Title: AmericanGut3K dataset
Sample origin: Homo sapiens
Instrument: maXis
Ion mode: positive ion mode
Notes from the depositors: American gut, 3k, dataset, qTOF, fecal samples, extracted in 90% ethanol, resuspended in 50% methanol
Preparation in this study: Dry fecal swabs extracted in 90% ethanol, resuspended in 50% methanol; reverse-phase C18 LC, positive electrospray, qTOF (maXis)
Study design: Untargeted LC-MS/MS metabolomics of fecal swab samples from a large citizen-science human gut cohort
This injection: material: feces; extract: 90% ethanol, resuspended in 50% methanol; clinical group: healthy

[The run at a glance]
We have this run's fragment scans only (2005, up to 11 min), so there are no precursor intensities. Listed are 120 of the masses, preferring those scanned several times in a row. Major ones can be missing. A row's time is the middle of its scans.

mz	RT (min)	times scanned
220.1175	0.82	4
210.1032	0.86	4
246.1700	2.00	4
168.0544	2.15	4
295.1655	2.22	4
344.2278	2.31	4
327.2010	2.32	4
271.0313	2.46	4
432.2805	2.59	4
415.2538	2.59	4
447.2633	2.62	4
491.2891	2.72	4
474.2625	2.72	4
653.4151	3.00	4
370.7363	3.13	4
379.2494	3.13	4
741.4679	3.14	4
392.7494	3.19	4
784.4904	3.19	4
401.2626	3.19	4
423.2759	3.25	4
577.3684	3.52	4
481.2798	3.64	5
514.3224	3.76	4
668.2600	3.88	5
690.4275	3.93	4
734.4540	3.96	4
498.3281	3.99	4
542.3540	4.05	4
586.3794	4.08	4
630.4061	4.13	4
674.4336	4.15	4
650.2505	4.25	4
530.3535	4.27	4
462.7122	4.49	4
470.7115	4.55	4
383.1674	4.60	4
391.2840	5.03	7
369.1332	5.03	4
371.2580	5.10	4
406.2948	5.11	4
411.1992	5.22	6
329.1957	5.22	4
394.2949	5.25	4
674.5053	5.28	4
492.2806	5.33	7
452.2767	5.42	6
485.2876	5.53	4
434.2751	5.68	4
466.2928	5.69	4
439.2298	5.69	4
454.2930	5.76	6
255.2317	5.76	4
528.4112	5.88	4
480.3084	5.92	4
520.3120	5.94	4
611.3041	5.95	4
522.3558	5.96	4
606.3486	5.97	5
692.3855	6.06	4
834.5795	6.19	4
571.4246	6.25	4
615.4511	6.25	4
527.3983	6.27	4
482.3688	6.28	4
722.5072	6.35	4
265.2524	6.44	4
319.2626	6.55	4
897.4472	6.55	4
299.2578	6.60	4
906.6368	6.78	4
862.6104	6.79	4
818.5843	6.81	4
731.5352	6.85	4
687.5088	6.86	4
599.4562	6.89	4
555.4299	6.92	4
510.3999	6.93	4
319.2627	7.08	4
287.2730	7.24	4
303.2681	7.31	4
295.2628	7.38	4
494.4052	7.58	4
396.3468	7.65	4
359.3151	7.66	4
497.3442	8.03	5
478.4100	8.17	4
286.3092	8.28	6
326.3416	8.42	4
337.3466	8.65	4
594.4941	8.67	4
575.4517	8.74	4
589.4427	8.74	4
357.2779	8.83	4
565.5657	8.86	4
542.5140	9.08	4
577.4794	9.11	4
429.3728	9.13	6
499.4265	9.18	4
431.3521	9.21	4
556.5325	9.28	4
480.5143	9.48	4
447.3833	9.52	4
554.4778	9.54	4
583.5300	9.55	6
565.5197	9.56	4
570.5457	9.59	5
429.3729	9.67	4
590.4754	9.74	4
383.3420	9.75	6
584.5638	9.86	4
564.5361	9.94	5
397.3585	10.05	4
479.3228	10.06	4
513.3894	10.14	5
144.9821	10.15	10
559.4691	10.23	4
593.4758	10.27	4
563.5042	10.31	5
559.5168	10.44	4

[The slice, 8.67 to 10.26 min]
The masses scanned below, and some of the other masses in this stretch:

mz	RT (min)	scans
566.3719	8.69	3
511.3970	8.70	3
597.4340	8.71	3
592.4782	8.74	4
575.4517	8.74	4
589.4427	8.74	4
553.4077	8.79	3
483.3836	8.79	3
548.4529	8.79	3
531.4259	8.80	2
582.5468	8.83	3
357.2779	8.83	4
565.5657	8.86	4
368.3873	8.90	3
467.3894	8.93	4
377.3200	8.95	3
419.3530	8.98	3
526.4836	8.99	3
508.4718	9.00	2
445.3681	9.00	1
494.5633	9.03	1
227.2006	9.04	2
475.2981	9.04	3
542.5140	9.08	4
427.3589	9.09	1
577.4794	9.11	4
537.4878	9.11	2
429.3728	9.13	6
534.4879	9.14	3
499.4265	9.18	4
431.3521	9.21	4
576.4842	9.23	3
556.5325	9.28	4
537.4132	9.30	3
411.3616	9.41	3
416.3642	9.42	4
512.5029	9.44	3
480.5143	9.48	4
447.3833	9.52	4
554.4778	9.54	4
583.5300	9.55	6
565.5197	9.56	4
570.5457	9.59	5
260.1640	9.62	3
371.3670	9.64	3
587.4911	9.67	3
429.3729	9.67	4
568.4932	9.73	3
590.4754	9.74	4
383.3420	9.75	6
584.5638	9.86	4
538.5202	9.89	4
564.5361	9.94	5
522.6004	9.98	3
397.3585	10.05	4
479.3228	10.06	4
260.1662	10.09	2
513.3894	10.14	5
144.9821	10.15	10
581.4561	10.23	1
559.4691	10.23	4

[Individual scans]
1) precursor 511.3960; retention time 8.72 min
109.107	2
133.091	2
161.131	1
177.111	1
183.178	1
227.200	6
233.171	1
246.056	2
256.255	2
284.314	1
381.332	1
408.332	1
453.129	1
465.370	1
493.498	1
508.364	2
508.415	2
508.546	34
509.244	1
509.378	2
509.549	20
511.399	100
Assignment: Tentative composition C28H56NaO6+. A better scan would help confirm this.

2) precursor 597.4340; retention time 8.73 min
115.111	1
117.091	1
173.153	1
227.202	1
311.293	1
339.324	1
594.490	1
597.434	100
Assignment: Tentative composition C32H62NaO8+. Another ion of the same compound would help confirm this. Estimated probability 0.81.
Fragment ions: m/z 115.111 C7H15O+; m/z 117.091 C6H13O2+; m/z 173.153 C10H21O2+; m/z 311.293 C20H39O2+; m/z 339.324 C22H43O2+; m/z 597.434 C32H62NaO8+ (precursor)

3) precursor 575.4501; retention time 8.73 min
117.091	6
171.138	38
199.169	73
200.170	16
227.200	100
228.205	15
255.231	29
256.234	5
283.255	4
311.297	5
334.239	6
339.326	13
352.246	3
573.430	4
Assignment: Tentative composition C32H63O8+. Estimated probability 0.64.
Fragment ions: m/z 117.091 C6H13O2+; m/z 171.138 C10H19O2+; m/z 199.169 C12H23O2+; m/z 227.200 C14H27O2+; m/z 255.231 C16H31O2+; m/z 339.326 C22H43O2+
Chance of each structure for C32H62O8 [M+H]+: 0.16 CCCCCCCCCCCCCC(=O)OCCOCCOCCOCCOCCOC(=O)CCCCCCC (in silico); 0.84 something else

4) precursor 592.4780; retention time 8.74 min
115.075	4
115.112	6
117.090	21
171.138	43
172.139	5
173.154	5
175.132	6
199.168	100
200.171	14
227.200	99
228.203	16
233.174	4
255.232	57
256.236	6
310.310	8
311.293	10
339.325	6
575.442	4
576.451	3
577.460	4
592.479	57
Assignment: Tentative composition C32H66NO8+. Another ion of the same compound would help confirm this. Estimated probability 0.84.
Fragment ions: m/z 115.112 C7H15O+; m/z 171.138 C10H19O2+; m/z 173.154 C10H21O2+; m/z 175.132 C9H19O3+; m/z 227.200 C14H27O2+; m/z 233.174 C12H25O4+; m/z 255.232 C16H31O2+; m/z 310.310 C20H40NO+; m/z 311.293 C20H39O2+; m/z 339.325 C22H43O2+; m/z 592.479 C32H66NO8+ (precursor)

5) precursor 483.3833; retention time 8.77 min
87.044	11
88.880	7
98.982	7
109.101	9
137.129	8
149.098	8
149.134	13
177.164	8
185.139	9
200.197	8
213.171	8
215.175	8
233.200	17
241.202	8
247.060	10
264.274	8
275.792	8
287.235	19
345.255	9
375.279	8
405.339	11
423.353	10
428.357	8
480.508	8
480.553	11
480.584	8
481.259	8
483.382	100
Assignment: Tentative composition C32H51O3+.

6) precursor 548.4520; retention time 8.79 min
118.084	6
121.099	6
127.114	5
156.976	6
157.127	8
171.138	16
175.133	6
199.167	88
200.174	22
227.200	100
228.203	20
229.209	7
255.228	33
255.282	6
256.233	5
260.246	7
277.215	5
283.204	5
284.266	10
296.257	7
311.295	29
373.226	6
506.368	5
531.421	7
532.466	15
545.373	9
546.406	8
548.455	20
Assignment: Tentative composition C30H62NO7+. A better scan would help confirm this.

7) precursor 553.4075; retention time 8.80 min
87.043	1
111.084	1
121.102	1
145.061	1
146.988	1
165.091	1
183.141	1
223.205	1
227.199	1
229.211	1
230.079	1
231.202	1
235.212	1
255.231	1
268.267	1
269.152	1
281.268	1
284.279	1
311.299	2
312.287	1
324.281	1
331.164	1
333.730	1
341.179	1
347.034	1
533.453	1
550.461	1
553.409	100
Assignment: Ion formula C30H58NaO7+; adduct and structure open. Another ion of the same compound would help confirm this.

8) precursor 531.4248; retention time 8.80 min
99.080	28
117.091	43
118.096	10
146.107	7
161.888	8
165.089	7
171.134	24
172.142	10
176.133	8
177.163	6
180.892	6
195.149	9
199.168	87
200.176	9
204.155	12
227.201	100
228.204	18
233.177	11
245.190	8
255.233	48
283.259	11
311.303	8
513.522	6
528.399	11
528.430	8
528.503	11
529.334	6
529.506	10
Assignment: Ion formula C30H59O7+; adduct and structure open. A better scan would help confirm this.

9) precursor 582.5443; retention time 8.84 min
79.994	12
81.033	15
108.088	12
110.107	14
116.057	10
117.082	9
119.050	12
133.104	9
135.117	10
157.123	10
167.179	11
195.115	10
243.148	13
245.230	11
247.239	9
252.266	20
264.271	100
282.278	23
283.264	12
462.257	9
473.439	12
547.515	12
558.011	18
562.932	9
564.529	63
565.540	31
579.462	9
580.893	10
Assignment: Ion formula C36H72NO4+; adduct and structure open.

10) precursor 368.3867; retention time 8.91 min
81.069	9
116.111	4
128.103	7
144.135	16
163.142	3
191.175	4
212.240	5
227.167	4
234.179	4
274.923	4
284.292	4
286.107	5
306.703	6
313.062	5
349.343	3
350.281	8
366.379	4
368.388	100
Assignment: Tentative composition C24H50NO+. A better scan would help confirm this.

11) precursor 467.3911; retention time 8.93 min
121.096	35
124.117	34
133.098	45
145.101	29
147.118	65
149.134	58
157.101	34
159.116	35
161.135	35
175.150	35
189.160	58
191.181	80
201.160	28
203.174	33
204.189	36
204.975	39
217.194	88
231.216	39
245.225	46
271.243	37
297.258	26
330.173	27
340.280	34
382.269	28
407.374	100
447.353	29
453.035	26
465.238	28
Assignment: Fragments with one fitting formula: 159.116 C12H15+, 157.101 C12H13+, 145.101 C11H13+, 121.096 C4H13N2O2+.

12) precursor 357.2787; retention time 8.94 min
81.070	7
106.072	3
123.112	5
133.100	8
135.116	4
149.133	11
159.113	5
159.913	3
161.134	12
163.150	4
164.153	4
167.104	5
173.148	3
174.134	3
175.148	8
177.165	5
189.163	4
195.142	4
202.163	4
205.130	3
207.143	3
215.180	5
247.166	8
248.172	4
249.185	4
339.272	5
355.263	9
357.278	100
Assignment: Ion formula C24H37O2+; adduct and structure open.

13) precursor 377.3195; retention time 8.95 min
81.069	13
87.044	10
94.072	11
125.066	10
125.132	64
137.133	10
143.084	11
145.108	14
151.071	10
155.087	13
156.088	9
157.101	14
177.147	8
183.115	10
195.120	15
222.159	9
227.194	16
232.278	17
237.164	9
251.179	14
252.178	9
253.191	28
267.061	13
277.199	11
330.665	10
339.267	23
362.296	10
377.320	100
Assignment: Ion formula C28H41+; adduct and structure open. A better scan would help confirm this.

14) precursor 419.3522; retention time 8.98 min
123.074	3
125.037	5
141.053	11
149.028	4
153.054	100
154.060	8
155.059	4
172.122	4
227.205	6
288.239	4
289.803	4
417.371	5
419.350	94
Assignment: Ion C27H47O3+, likely [M+H]+ of C27H46O3; structure open. A better scan would help confirm this. Estimated probability 0.76.
Fragment ions: m/z 153.054 C8H9O3+; m/z 419.350 C27H47O3+ (precursor)

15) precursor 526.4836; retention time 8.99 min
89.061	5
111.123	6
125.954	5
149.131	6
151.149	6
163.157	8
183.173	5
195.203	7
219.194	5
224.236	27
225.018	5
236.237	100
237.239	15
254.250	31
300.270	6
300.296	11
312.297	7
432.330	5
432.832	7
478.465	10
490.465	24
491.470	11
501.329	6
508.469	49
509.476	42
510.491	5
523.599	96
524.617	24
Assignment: Ion formula C32H64NO4+; adduct and structure open. A better scan would help confirm this.

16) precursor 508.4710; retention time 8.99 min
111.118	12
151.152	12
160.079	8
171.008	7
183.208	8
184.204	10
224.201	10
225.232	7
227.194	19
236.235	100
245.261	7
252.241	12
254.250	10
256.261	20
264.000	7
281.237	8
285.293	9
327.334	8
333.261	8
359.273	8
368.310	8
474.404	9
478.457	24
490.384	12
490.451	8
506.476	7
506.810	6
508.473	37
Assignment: Ion formula C32H62NO3+; adduct and structure open. A better scan would help confirm this.

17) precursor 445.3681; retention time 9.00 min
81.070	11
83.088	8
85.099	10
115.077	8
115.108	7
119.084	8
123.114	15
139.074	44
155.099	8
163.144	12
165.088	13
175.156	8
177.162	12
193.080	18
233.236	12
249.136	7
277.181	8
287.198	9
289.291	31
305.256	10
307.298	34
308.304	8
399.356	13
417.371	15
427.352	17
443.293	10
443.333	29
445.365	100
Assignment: Tentative composition C29H49O3+.

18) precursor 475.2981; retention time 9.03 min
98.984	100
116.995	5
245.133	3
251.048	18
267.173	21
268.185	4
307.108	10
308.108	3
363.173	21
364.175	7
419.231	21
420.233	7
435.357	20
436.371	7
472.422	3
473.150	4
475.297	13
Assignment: Tentative composition C28H44O4P+. A better scan would help confirm this.

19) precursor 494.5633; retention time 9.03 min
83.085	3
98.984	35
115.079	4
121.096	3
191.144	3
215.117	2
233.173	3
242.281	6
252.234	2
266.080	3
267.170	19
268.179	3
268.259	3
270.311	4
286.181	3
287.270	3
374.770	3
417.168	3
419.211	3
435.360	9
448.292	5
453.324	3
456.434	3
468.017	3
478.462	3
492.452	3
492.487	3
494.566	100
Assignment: Tentative composition C34H72N+. A better scan would help confirm this.

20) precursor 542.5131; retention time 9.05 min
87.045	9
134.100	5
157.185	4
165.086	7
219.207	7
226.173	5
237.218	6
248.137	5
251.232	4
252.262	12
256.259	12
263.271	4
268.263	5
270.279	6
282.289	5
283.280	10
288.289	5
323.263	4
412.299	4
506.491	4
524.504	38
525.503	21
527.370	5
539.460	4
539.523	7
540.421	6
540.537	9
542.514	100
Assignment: Tentative composition C33H68NO4+.

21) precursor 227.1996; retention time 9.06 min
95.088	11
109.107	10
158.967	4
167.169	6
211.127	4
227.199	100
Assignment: Ion formula C14H27O2+; adduct and structure open. A better scan would help confirm this.

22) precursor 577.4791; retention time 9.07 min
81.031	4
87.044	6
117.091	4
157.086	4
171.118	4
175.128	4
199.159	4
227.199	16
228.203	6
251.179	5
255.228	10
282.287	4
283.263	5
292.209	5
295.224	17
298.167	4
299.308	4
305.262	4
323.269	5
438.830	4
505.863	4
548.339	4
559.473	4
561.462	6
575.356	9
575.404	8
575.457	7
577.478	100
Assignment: Tentative composition C34H66NaO5+. Another ion of the same compound would help confirm this.

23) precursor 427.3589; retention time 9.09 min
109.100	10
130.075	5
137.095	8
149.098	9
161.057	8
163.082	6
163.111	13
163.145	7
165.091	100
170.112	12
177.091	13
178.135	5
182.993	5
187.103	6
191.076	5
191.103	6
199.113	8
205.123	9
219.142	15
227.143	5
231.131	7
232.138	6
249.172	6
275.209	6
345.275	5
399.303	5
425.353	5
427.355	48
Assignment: Fragments with one fitting formula: 165.091 C10H13O2+, 137.095 C9H13O+.

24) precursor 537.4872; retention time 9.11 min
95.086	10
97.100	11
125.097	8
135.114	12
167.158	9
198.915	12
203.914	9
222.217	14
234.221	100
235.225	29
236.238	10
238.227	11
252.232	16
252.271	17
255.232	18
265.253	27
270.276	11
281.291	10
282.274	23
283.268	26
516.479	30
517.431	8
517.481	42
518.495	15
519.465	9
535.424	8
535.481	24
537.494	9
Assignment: Tentative composition C34H65O4+. Much of the strong signal is not assigned to this ion.

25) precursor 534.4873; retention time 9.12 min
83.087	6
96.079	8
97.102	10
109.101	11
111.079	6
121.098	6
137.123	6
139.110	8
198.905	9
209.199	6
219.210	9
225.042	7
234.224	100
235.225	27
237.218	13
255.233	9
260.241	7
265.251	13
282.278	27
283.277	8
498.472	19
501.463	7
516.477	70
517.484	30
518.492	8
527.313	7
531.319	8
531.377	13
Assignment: Ion formula C34H64NO3+; adduct and structure open.

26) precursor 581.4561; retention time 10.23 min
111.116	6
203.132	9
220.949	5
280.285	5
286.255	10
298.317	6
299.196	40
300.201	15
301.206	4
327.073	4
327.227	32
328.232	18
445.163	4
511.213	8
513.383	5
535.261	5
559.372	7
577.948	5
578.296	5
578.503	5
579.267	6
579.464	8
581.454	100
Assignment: Tentative composition C38H61O4+. Much of the strong signal is not assigned to this ion.

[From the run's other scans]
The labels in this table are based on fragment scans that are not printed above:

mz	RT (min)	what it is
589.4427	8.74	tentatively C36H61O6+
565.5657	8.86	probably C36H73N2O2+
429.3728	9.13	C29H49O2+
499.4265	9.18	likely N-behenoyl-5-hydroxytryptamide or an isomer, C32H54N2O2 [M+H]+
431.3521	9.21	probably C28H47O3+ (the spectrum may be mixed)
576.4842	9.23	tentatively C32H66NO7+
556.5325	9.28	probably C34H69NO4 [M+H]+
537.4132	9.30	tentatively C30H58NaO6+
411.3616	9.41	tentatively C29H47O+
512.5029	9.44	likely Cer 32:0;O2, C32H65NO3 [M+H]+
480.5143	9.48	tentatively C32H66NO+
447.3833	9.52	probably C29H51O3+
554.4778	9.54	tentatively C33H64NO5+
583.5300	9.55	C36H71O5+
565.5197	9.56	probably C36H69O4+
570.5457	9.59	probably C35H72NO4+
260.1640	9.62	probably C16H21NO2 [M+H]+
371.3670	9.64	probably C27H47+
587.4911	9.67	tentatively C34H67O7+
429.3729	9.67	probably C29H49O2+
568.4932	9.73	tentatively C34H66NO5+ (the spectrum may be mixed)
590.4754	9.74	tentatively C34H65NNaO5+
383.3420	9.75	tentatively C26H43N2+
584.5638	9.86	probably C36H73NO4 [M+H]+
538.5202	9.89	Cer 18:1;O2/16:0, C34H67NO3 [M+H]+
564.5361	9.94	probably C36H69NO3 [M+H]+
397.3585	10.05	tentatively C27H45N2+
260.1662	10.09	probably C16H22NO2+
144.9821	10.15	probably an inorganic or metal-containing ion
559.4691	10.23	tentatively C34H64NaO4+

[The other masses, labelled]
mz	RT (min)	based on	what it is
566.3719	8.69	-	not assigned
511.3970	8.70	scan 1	tentatively C28H56NaO6+
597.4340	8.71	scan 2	tentatively C32H62NaO8+
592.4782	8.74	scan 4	tentatively C32H66NO8+
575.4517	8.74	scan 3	tentatively C32H63O8+
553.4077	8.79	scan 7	probably C30H58NaO7+
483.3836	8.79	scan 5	tentatively C32H51O3+
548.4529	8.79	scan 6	tentatively C30H62NO7+
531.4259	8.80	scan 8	probably C30H59O7+
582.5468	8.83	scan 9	probably C36H72NO4+
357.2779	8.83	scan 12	probably C24H37O2+
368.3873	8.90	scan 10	tentatively C24H50NO+
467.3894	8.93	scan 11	not assigned
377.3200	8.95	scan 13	probably C28H41+
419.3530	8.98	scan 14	probably C27H46O3 [M+H]+
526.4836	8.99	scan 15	probably C32H64NO4+
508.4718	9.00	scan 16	probably C32H62NO3+
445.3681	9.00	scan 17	tentatively C29H49O3+
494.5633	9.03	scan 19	tentatively C34H72N+
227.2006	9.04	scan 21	probably C14H27O2+
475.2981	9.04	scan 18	tentatively C28H44O4P+
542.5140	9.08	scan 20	tentatively C33H68NO4+
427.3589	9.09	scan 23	not assigned
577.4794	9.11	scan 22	tentatively C34H66NaO5+
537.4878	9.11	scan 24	tentatively C34H65O4+ (the spectrum may be mixed)
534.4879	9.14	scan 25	probably C34H64NO3+
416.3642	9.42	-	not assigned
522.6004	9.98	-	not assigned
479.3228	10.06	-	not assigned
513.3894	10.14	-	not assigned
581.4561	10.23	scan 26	tentatively C38H61O4+ (the spectrum may be mixed)